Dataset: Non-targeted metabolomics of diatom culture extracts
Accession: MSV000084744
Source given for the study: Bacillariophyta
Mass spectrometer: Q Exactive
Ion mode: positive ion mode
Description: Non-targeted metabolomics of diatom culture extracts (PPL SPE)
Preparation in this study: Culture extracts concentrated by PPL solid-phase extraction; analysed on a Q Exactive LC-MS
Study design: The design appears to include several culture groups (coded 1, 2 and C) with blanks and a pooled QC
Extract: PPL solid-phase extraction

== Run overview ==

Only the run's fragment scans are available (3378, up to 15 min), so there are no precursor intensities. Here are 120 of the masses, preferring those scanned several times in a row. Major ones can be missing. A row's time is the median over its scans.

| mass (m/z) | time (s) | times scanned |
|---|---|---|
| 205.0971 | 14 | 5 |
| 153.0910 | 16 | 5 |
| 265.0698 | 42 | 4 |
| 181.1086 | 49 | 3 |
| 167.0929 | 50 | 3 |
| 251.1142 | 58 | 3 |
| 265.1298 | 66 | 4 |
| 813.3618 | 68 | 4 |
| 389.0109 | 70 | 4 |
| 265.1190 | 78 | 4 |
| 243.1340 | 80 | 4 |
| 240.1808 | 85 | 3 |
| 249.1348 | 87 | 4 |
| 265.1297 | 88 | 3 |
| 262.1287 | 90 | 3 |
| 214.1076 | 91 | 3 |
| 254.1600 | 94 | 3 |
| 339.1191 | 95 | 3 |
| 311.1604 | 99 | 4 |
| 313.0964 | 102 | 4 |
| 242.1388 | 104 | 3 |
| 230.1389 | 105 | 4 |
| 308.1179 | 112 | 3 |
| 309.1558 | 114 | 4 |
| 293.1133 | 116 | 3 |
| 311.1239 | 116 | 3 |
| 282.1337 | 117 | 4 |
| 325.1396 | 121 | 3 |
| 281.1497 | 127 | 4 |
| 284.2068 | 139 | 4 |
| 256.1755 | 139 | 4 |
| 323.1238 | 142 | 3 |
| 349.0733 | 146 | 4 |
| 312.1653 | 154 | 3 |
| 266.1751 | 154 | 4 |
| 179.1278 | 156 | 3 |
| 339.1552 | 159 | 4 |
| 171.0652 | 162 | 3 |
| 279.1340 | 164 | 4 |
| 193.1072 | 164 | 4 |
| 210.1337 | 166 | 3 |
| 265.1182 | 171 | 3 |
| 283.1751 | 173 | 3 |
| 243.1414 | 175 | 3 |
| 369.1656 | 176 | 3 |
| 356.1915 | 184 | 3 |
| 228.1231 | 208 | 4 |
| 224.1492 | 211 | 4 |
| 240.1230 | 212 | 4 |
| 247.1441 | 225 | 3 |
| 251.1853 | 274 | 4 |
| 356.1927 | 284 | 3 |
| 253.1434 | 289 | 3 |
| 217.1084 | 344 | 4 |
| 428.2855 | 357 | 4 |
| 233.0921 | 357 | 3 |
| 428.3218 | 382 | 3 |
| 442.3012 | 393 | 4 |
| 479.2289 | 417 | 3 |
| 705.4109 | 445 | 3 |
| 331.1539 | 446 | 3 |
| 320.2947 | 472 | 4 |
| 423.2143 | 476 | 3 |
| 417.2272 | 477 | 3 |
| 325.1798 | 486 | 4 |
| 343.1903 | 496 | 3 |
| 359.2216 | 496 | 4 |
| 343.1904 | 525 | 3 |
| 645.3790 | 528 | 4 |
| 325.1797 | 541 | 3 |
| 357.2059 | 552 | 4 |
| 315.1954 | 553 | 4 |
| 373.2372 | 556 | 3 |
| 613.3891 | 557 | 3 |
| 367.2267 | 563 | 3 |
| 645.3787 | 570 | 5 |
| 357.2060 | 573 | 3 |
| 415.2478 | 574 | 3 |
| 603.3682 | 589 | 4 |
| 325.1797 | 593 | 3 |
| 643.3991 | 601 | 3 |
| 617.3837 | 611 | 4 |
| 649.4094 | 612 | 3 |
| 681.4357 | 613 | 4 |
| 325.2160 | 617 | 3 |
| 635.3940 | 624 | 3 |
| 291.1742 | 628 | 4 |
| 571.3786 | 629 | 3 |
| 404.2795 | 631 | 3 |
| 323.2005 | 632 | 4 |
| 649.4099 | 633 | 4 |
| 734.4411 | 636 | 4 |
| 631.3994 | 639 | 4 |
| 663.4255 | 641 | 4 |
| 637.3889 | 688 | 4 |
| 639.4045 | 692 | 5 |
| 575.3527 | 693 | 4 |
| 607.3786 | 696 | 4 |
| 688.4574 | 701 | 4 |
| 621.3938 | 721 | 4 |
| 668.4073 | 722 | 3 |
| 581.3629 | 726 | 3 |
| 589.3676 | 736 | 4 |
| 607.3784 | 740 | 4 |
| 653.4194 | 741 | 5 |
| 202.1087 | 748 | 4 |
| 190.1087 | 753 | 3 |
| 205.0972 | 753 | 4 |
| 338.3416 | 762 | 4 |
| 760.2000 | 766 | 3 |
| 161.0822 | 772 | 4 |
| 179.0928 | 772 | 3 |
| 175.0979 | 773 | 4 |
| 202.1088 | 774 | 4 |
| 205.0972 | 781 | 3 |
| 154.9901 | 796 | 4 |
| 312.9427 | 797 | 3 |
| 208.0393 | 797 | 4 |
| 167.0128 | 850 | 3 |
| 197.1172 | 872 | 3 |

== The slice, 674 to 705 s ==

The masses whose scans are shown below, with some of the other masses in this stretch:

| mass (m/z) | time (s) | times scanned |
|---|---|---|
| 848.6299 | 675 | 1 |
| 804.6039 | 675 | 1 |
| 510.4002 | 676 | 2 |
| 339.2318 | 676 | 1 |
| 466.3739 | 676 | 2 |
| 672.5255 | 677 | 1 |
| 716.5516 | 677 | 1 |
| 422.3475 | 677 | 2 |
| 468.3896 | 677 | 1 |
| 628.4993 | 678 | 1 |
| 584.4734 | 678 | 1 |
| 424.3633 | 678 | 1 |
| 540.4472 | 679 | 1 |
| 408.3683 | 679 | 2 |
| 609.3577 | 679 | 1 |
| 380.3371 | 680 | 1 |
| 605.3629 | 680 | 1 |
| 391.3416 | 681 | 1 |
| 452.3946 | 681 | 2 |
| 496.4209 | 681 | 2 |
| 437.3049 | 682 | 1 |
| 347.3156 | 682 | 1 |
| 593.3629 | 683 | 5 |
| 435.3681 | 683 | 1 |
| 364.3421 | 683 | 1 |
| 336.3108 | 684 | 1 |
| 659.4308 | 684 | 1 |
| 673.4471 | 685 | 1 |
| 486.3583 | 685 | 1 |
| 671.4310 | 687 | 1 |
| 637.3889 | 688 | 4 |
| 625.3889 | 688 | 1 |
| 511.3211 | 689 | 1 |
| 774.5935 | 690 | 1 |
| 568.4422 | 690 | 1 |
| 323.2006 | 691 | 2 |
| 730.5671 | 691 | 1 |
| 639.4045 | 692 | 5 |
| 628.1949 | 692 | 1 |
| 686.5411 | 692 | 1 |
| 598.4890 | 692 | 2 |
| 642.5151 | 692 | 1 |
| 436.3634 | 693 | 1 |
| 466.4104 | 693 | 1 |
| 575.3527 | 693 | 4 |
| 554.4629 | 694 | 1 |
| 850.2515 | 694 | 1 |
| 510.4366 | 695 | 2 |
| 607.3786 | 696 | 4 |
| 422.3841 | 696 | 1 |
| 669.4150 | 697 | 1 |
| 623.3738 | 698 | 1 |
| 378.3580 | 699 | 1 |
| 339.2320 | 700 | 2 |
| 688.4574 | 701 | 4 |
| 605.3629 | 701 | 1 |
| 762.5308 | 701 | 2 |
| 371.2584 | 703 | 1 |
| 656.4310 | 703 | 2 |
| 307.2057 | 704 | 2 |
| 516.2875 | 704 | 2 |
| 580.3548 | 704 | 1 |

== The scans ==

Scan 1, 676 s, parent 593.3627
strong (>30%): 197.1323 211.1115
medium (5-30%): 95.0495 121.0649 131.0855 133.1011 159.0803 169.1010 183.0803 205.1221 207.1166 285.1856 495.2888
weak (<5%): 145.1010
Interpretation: Best ion formula, uncertain: C40H49O4+. Confidence 0.53.
Fragment ions: 495.2888 C34H39O3+ (loss of C6H10O); 285.1856 C19H25O2+; 211.1115 C15H15O+; 207.1166 C16H15+; 205.1221 C13H17O2+; 197.1323 C15H17+; 183.0803 C13H11O+; 169.1010 C13H13+; 159.0803 C11H11O+; 131.0855 C10H11+; 121.0649 C8H9O+; 95.0495 C6H7O+

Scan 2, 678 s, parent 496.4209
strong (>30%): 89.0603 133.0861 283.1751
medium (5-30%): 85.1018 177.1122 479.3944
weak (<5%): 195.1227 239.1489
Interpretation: Ion C26H58NO7+, likely [M+NH4]+ of C26H54O7; structure open. Confidence 0.91. Likely class: Organooxygen compounds.
Fragment ions: 479.3944 C26H55O7+ (loss of NH3); 283.1751 C12H27O7+; 85.1018 C6H13+

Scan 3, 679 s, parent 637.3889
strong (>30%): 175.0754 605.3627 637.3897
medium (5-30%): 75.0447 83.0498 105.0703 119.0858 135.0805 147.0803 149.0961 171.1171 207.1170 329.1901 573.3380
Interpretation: Ranked ion formulas (unconfirmed): C42H53O5+, score 0.52. The first would be C42H52O5 as [M+H]+. Assuming C42H53O5+: assigned product ions: 605.3627 C41H49O4+, 573.3380 C40H45O3+, 329.1901 C24H25O+, 207.1170 C16H15+, 175.0754 C11H11O2+, 171.1171 C13H15+, 147.0803 C10H11O+, 119.0858 C9H11+, 105.0703 C8H9+, 83.0498 C5H7O+, 75.0447 C3H7O2+. Losses from the precursor: CH4O to 605.3627.

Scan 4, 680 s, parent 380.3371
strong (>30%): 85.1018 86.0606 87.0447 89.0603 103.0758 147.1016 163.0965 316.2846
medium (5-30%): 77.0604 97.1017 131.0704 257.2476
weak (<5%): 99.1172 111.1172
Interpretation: Ion formula C20H46NO5+; adduct and structure open. Confidence 0.98.
Fragment ions: 316.2846 C18H38NO3+; 163.0965 C7H15O4+; 147.1016 C7H15O3+; 131.0704 C6H11O3+; 111.1172 C8H15+; 103.0758 C5H11O2+; 97.1017 C7H13+; 87.0447 C4H7O2+; 85.1018 C6H13+; 77.0604 C3H9O2+

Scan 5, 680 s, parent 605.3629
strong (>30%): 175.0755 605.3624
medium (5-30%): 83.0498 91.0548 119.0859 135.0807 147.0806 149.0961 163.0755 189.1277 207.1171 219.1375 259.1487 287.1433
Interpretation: Ranked ion formulas (unconfirmed): C41H49O4+, score 0.64. The first would be C41H48O4 as [M+H]+. Assuming C41H49O4+: fragments: 287.1433 C21H19O+, 259.1487 C20H19+, 219.1375 C14H19O2+, 207.1171 C16H15+, 189.1277 C13H17O+, 175.0755 C11H11O2+, 163.0755 C10H11O2+, 147.0806 C10H11O+, 119.0859 C9H11+, 91.0548 C7H7+, 83.0498 C5H7O+.

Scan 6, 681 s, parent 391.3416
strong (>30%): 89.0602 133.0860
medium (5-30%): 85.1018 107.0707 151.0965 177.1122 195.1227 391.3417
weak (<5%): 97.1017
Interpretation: Ion formula C22H47O5+; adduct and structure open. Confidence 1.00. Likely class: Organooxygen compounds.
Fragment ions: 391.3417 C22H47O5+ (precursor); 195.1227 C8H19O5+; 151.0965 C6H15O4+; 107.0707 C4H11O3+; 85.1018 C6H13+

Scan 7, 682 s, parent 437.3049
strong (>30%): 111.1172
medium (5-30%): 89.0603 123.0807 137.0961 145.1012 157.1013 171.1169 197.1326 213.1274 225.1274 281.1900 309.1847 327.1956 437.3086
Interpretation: Best ion formula, uncertain: C29H41O3+. Confidence 0.84.
Fragment ions: 437.3086 C29H41O3+ (precursor); 327.1956 C21H27O3+; 309.1847 C21H25O2+; 281.1900 C20H25O+; 225.1274 C16H17O+; 213.1274 C15H17O+; 197.1326 C15H17+; 171.1169 C13H15+; 157.1013 C12H13+; 137.0961 C9H13O+; 111.1172 C8H15+

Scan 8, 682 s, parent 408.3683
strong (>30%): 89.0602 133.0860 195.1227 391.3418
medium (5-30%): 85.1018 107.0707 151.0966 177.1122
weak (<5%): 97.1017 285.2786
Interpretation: [M+NH4]+ of C22H46O5; a weak lead is 2-[2-[2-(2-tetradecoxyethoxy)ethoxy]ethoxy]ethanol, CCCCCCCCCCCCCCOCCOCCOCCOCCO or something close to it. Confidence 0.69.
Fragment ions: 391.3418 C22H47O5+ (loss of NH3); 195.1227 C8H19O5+; 151.0966 C6H15O4+; 107.0707 C4H11O3+; 85.1018 C6H13+

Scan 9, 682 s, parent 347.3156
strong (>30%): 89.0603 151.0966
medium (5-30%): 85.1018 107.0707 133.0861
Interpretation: Ion formula C20H43O4+; adduct and structure open. Confidence 1.00. Likely class: Organooxygen compounds.
Fragment ions: 151.0966 C6H15O4+; 107.0707 C4H11O3+; 85.1018 C6H13+

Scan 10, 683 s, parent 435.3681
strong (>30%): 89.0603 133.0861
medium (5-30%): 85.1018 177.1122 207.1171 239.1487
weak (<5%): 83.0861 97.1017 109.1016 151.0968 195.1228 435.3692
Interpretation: [M+H]+ of C24H50O6; a weak lead is CCCCCCCCCCCCCCOCCOCCOCCOCCOCCO or something close to it. Confidence 0.55. Likely class: Organooxygen compounds.
Fragment ions: 435.3692 C24H51O6+ (precursor); 239.1487 C10H23O6+; 195.1228 C8H19O5+; 97.1017 C7H13+; 85.1018 C6H13+; 83.0861 C6H11+

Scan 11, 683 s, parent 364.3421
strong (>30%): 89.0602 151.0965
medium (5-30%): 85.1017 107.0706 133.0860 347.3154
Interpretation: Ion C20H46NO4+, likely [M+NH4]+ of C20H42O4; structure open. Confidence 0.98. Likely class: Organooxygen compounds.
Fragment ions: 347.3154 C20H43O4+ (loss of NH3); 151.0965 C6H15O4+; 107.0706 C4H11O3+; 85.1017 C6H13+
Structure candidates for C20H42O4 [M+NH4]+, most likely first: 2-[2-(2-tetradecoxyethoxy)ethoxy]ethanol, CCCCCCCCCCCCCCOCCOCCOCCO, p=59%; none of these, p=41%

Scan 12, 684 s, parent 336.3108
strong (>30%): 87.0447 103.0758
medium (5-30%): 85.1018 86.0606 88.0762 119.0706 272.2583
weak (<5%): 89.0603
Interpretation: Best ion formula, uncertain: C18H42NO4+. Confidence 0.55.
Fragment ions: 272.2583 C16H34NO2+; 119.0706 C5H11O3+; 103.0758 C5H11O2+; 87.0447 C4H7O2+; 85.1018 C6H13+

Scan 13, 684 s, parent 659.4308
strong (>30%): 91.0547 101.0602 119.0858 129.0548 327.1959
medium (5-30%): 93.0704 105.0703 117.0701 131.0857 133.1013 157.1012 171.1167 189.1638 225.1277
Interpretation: Best ion formula, uncertain: C42H59O6+. Confidence 0.89.
Fragment ions: 327.1959 C21H27O3+; 225.1277 C16H17O+; 189.1638 C14H21+; 171.1167 C13H15+; 157.1012 C12H13+; 131.0857 C10H11+; 129.0548 C6H9O3+; 119.0858 C9H11+; 117.0701 C9H9+; 105.0703 C8H9+; 101.0602 C5H9O2+; 93.0704 C7H9+; 91.0547 C7H7+

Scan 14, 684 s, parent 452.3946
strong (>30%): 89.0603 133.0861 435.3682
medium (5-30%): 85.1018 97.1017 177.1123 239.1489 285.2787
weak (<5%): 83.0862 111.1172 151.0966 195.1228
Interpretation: Comes out with scan 10, and the two masses fit one molecule, C24H50O6, as [M+H]+ there and [M+NH4]+ here. [M+NH4]+ of C24H50O6; probably CCCCCCCCCCCCCCOCCOCCOCCOCCOCCO or a near isomer. Confidence 0.73. Likely class: Organooxygen compounds.
Fragment ions: 435.3682 C24H51O6+ (loss of NH3); 239.1489 C10H23O6+; 151.0966 C6H15O4+; 97.1017 C7H13+; 85.1018 C6H13+

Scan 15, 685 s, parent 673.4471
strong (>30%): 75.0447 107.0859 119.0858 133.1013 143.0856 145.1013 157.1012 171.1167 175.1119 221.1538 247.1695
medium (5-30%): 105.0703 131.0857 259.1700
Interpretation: Best ion formula, uncertain: C43H61O6+. Confidence 0.84. Likely class: Prenol lipids.
Fragment ions: 259.1700 C17H23O2+; 247.1695 C16H23O2+; 221.1538 C14H21O2+; 175.1119 C12H15O+; 171.1167 C13H15+; 157.1012 C12H13+; 143.0856 C11H11+; 131.0857 C10H11+; 119.0858 C9H11+; 107.0859 C8H11+; 105.0703 C8H9+; 75.0447 C3H7O2+

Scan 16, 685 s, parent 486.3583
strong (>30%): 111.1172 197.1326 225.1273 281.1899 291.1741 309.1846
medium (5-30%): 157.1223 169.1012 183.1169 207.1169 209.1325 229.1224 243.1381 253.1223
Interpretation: Ranked ion formulas (unconfirmed): C30H48NO4+, score 0.77. Assuming C30H48NO4+: assigned ions: 281.1899 C20H25O+, 253.1223 C17H17O2+, 243.1381 C16H19O2+, 229.1224 C15H17O2+, 225.1273 C16H17O+, 209.1325 C16H17+, 207.1169 C16H15+, 197.1326 C15H17+, 183.1169 C14H15+, 169.1012 C13H13+, 157.1223 C9H17O2+, 111.1172 C8H15+.

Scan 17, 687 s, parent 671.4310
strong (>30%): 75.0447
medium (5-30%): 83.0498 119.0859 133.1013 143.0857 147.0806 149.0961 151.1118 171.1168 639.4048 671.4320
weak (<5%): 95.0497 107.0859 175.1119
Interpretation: Small ions: 171.1168 C13H15+, 151.1118 C10H15O+, 143.0857 C11H11+, 119.0859 C9H11+.

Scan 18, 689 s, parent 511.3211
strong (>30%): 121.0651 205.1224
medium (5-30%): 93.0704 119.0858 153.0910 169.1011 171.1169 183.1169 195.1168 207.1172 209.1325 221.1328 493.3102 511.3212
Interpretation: Formula C35H42O3 ([M+H]+), rings plus double bonds: 15. No structure assigned.
Fragment ions: 511.3212 C35H43O3+ (precursor); 493.3102 C35H41O2+ (loss of H2O); 221.1328 C17H17+; 209.1325 C16H17+; 207.1172 C16H15+; 205.1224 C13H17O2+; 195.1168 C15H15+; 183.1169 C14H15+; 171.1169 C13H15+; 169.1011 C13H13+; 153.0910 C9H13O2+; 121.0651 C8H9O+; 119.0858 C9H11+; 93.0704 C7H9+

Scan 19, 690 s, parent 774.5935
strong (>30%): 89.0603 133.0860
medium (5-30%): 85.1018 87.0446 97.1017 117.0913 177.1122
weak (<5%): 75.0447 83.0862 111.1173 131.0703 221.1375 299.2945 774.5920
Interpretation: Ion C39H84NO13+, likely [M+NH4]+ of C39H80O13; structure open. Confidence 0.98. Likely class: Organooxygen compounds.
Fragment ions: 774.5920 C39H84NO13+ (precursor); 299.2945 C19H39O2+; 177.1122 C8H17O4+; 131.0703 C6H11O3+; 117.0913 C6H13O2+; 97.1017 C7H13+; 89.0603 C4H9O2+; 87.0446 C4H7O2+; 85.1018 C6H13+; 83.0862 C6H11+; 75.0447 C3H7O2+
Structure candidates for C39H80O13 [M+NH4]+, most likely first: CCCCCCCCCCCCCCCOCCOCCOCCOCCOCCOCCOCCOCCOCCOCCOCCOCCO, p=49%; none of these, p=51%

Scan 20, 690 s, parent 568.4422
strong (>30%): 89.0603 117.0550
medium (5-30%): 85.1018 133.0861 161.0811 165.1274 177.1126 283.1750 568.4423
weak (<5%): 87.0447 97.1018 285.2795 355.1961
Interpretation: Ion C29H62NO9+, likely [M+NH4]+ of C29H58O9; structure open. Confidence 0.96. Likely class: Carboxylic acids and derivatives.
Fragment ions: 568.4423 C29H62NO9+ (precursor); 355.1961 C15H31O9+; 283.1750 C12H27O7+; 177.1126 C8H17O4+; 165.1274 C11H17O+; 161.0811 C7H13O4+; 117.0550 C5H9O3+; 97.1018 C7H13+; 89.0603 C4H9O2+; 87.0447 C4H7O2+; 85.1018 C6H13+
Structure candidates for C29H58O9 [M+NH4]+, most likely first: CCCCCCCCCCCCCCOCCOCCOCCOCCOCCOCCOCC(=O)OC (in silico), p=21%; none of these, p=79%

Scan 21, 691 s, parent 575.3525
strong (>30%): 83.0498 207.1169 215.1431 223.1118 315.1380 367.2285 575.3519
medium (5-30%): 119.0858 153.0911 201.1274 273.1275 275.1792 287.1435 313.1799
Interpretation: Small ions: 153.0911 C9H13O2+, 119.0858 C9H11+.

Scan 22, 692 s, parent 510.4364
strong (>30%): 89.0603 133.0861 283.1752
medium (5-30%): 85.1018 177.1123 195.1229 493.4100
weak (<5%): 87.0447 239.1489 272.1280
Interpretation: Ion C27H60NO7+, likely [M+NH4]+ of C27H56O7; structure open. Confidence 0.97.
Fragment ions: 493.4100 C27H57O7+ (loss of NH3); 283.1752 C12H27O7+; 239.1489 C10H23O6+; 195.1229 C8H19O5+; 85.1018 C6H13+
Structure candidates for C27H56O7 [M+NH4]+, most likely first: CCCCCCCCCCCCCCCOCCOCCOCCOCCOCCOCCO, p=50%; none of these, p=50%

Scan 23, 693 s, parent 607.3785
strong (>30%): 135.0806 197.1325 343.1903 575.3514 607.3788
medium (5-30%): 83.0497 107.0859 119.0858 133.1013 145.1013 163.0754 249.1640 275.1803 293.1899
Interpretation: Ranked ion formulas (unconfirmed): C41H51O4+, score 0.83. The first would be C41H50O4 as [M+H]+. Assuming C41H51O4+: fragment formulas: 575.3514 C40H47O3+, 343.1903 C21H27O4+, 293.1899 C21H25O+, 275.1803 C21H23+, 249.1640 C19H21+, 197.1325 C15H17+, 163.0754 C10H11O2+, 119.0858 C9H11+, 107.0859 C8H11+, 83.0497 C5H7O+. Losses from the precursor: CH4O to 575.3514.

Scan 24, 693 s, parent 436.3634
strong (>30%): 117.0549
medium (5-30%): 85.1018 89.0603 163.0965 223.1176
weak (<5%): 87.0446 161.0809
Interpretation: Ion C23H50NO6+, likely [M+NH4]+ of C23H46O6; structure open. Confidence 0.99.
Fragment ions: 223.1176 C9H19O6+; 163.0965 C7H15O4+; 117.0549 C5H9O3+; 87.0446 C4H7O2+; 85.1018 C6H13+
Structure candidates for C23H46O6 [M+NH4]+, most likely first: CCCCCCCCCCCCCCOCCOCCOCCOCC(=O)OC (in silico), p=20%; none of these, p=80%

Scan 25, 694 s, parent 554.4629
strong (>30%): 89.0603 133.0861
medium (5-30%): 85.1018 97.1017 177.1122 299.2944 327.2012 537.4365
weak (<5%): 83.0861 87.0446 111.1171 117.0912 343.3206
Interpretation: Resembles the [M+NH4]+ spectrum of Polidocanol (CCCCCCCCCCCCOCCOCCOCCOCCOCCOCCOCCOCCOCCO, m/z 600.4681); the precursor differs by -CH2O2. Formula C29H60O8, [M+NH4]+. The link is tentative.
Fragment ions: 537.4365 C29H61O8+ (loss of NH3); 327.2012 C14H31O8+; 117.0912 C6H13O2+; 111.1171 C8H15+; 97.1017 C7H13+; 87.0446 C4H7O2+; 85.1018 C6H13+; 83.0861 C6H11+

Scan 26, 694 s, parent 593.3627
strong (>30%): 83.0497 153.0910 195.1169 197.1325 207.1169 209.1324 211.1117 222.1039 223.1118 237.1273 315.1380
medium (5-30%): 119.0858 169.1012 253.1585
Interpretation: Best ion formula, uncertain: C40H49O4+. Confidence 0.67.
Fragment ions: 315.1380 C22H19O2+; 253.1585 C18H21O+; 237.1273 C17H17O+; 223.1118 C16H15O+; 222.1039 C16H14O+•; 211.1117 C15H15O+; 209.1324 C16H17+; 207.1169 C16H15+; 197.1325 C15H17+; 195.1169 C15H15+; 169.1012 C13H13+; 153.0910 C9H13O2+; 119.0858 C9H11+; 83.0497 C5H7O+

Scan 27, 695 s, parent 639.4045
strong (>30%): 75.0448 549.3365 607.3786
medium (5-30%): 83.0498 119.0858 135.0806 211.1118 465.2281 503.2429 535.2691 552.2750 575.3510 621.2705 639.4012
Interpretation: Losses from the precursor: CH4O to 607.3786. Small ions: 119.0858 C9H11+.

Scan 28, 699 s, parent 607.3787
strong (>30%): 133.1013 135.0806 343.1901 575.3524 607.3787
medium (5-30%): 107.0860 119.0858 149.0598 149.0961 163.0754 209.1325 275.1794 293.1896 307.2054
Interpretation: Ranked ion formulas (unconfirmed): C41H51O4+, score 0.62. The first would be C41H50O4 as [M+H]+. Assuming C41H51O4+: fragment formulas: 575.3524 C40H47O3+, 343.1901 C21H27O4+, 307.2054 C22H27O+, 293.1896 C21H25O+, 275.1794 C21H23+, 209.1325 C16H17+, 163.0754 C10H11O2+, 149.0598 C9H9O2+, 119.0858 C9H11+, 107.0860 C8H11+. Losses from the precursor: CH4O to 575.3524.

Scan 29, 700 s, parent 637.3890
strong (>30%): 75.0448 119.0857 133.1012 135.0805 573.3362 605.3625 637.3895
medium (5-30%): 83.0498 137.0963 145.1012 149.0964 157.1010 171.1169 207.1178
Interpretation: Losses from the precursor: CH4O to 605.3625. Small ions: 171.1169 C13H15+, 157.1010 C12H13+, 137.0963 C9H13O+, 119.0857 C9H11+.

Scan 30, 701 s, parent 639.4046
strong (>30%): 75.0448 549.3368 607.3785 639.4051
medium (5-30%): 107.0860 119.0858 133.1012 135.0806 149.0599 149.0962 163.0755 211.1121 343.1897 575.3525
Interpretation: Best ion formula, uncertain: C42H55O5+. Another ion of the same compound would help confirm this. Confidence 0.85.
Fragment ions: 639.4051 C42H55O5+ (precursor); 607.3785 C41H51O4+ (loss of CH4O); 575.3525 C40H47O3+; 549.3368 C38H45O3+ (loss of C4H10O2); 343.1897 C21H27O4+; 211.1121 C15H15O+; 163.0755 C10H11O2+; 149.0599 C9H9O2+; 119.0858 C9H11+; 107.0860 C8H11+; 75.0448 C3H7O2+

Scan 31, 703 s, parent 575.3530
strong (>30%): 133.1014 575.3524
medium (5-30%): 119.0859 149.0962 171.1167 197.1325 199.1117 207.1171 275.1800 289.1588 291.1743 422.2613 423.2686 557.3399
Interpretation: Ranked ion formulas (unconfirmed): C28H51N2O10+, score 0.58; C32H51N2O5S+, score 0.15. The first would be C28H50N2O10 as [M+H]+. Assuming C28H51N2O10+: assigned ions: 291.1743 C21H23O+, 289.1588 C21H21O+, 275.1800 C21H23+, 207.1171 C16H15+, 199.1117 C14H15O+, 197.1325 C15H17+, 171.1167 C13H15+, 119.0859 C9H11+.

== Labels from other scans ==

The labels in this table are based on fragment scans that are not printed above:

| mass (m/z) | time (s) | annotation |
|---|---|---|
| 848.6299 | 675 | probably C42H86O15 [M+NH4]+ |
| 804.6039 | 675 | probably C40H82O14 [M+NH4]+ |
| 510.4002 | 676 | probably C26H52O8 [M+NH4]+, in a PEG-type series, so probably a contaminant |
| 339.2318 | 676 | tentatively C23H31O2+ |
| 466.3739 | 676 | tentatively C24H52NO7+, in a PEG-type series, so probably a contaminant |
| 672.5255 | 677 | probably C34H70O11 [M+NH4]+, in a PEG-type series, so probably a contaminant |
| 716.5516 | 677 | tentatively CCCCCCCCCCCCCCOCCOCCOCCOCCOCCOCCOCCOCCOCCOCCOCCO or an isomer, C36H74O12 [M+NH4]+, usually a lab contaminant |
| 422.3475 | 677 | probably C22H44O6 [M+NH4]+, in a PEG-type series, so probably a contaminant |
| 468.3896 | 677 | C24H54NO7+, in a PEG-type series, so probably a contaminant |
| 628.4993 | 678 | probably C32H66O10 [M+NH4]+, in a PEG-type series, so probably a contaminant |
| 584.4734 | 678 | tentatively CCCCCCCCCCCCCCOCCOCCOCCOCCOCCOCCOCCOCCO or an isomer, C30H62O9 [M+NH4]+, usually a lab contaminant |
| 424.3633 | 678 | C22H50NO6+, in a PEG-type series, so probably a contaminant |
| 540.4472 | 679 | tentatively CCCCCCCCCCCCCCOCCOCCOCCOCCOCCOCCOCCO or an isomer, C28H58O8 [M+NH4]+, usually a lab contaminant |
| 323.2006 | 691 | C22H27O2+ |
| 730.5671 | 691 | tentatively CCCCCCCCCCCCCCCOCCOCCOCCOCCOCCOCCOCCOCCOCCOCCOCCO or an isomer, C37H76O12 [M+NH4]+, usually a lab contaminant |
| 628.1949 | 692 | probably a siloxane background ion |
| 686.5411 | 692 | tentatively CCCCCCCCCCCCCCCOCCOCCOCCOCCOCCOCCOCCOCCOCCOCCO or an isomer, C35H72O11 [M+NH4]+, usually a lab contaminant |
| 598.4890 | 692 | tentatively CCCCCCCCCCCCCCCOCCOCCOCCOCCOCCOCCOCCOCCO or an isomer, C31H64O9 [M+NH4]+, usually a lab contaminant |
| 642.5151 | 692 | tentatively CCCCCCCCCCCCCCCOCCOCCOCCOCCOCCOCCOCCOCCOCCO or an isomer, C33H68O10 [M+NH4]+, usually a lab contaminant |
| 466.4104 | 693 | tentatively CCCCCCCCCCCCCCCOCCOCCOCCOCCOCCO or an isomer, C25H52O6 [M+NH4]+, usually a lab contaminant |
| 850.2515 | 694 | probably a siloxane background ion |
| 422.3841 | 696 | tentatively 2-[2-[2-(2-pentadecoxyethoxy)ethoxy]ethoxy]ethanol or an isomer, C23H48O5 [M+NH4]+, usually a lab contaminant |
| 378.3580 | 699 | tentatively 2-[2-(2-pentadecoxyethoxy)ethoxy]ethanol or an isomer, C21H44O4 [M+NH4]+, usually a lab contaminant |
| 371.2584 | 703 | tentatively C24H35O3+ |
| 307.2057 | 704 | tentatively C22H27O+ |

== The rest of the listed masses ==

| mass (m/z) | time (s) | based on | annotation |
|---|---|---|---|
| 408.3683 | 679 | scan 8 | tentatively 2-[2-[2-(2-tetradecoxyethoxy)ethoxy]ethoxy]ethanol or an isomer, C22H46O5 [M+NH4]+, usually a lab contaminant |
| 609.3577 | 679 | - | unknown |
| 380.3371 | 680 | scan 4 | C20H46NO5+, in a PEG-type series, so probably a contaminant |
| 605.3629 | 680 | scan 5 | unknown |
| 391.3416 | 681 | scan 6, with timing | probably [M+H]+ of the molecule that gives 408.3683 (C22H46O5), usually a lab contaminant |
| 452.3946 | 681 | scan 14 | likely CCCCCCCCCCCCCCOCCOCCOCCOCCOCCO or an isomer, C24H50O6 [M+NH4]+, usually a lab contaminant |
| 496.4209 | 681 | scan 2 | probably C26H54O7 [M+NH4]+, in a PEG-type series, so probably a contaminant |
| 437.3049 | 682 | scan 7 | tentatively C29H41O3+ |
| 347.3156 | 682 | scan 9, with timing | probably [M+H]+ of the molecule that gives 364.3421 (C20H42O4), in a PEG-type series, so probably a contaminant |
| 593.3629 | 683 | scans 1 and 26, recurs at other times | tentatively C40H49O4+ (perhaps background, or a peak's tail) |
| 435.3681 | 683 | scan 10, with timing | probably [M+H]+ of the molecule that gives 452.3946 (likely CCCCCCCCCCCCCCOCCOCCOCCOCCOCCO or an isomer), usually a lab contaminant |
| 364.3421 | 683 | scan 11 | probably C20H42O4 [M+NH4]+, in a PEG-type series, so probably a contaminant |
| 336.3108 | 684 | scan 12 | tentatively C18H42NO4+, in a PEG-type series, so probably a contaminant |
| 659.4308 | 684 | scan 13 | tentatively C42H59O6+ |
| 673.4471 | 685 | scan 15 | tentatively C43H61O6+ |
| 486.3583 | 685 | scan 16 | unknown |
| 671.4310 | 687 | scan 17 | unknown |
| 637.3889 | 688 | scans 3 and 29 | unknown |
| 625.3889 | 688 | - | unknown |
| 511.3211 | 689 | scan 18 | probably C35H42O3 [M+H]+ |
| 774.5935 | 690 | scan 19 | probably C39H80O13 [M+NH4]+, in a PEG-type series, so probably a contaminant |
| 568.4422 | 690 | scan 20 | probably C29H58O9 [M+NH4]+ |
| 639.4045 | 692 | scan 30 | tentatively C42H55O5+ |
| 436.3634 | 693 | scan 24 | probably C23H46O6 [M+NH4]+ |
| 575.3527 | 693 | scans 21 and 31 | unknown |
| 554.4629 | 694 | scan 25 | probably C29H60O8 [M+NH4]+, in a PEG-type series, so probably a contaminant |
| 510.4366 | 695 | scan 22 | probably C27H56O7 [M+NH4]+, in a PEG-type series, so probably a contaminant |
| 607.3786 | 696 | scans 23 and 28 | unknown |
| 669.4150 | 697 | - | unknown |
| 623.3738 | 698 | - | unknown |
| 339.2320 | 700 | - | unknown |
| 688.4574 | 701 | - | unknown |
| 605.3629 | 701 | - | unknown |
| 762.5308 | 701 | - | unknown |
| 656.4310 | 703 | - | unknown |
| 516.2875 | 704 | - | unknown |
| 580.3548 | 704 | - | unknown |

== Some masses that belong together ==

- At 679 s, 2 masses probably come from one molecule, tentatively 2-[2-[2-(2-tetradecoxyethoxy)ethoxy]ethoxy]ethanol or an isomer (C22H46O5), usually a lab contaminant: 408.3683 [M+NH4]+ and 391.3416 [M+H]+.
- At 681 s, 2 masses probably come from one molecule, likely CCCCCCCCCCCCCCOCCOCCOCCOCCOCCO or an isomer (C24H50O6), usually a lab contaminant: 452.3946 [M+NH4]+ and 435.3681 [M+H]+.
- At 683 s, 2 masses probably come from one molecule, C20H42O4, in a PEG-type series, so probably a contaminant: 364.3421 [M+NH4]+ and 347.3156 [M+H]+.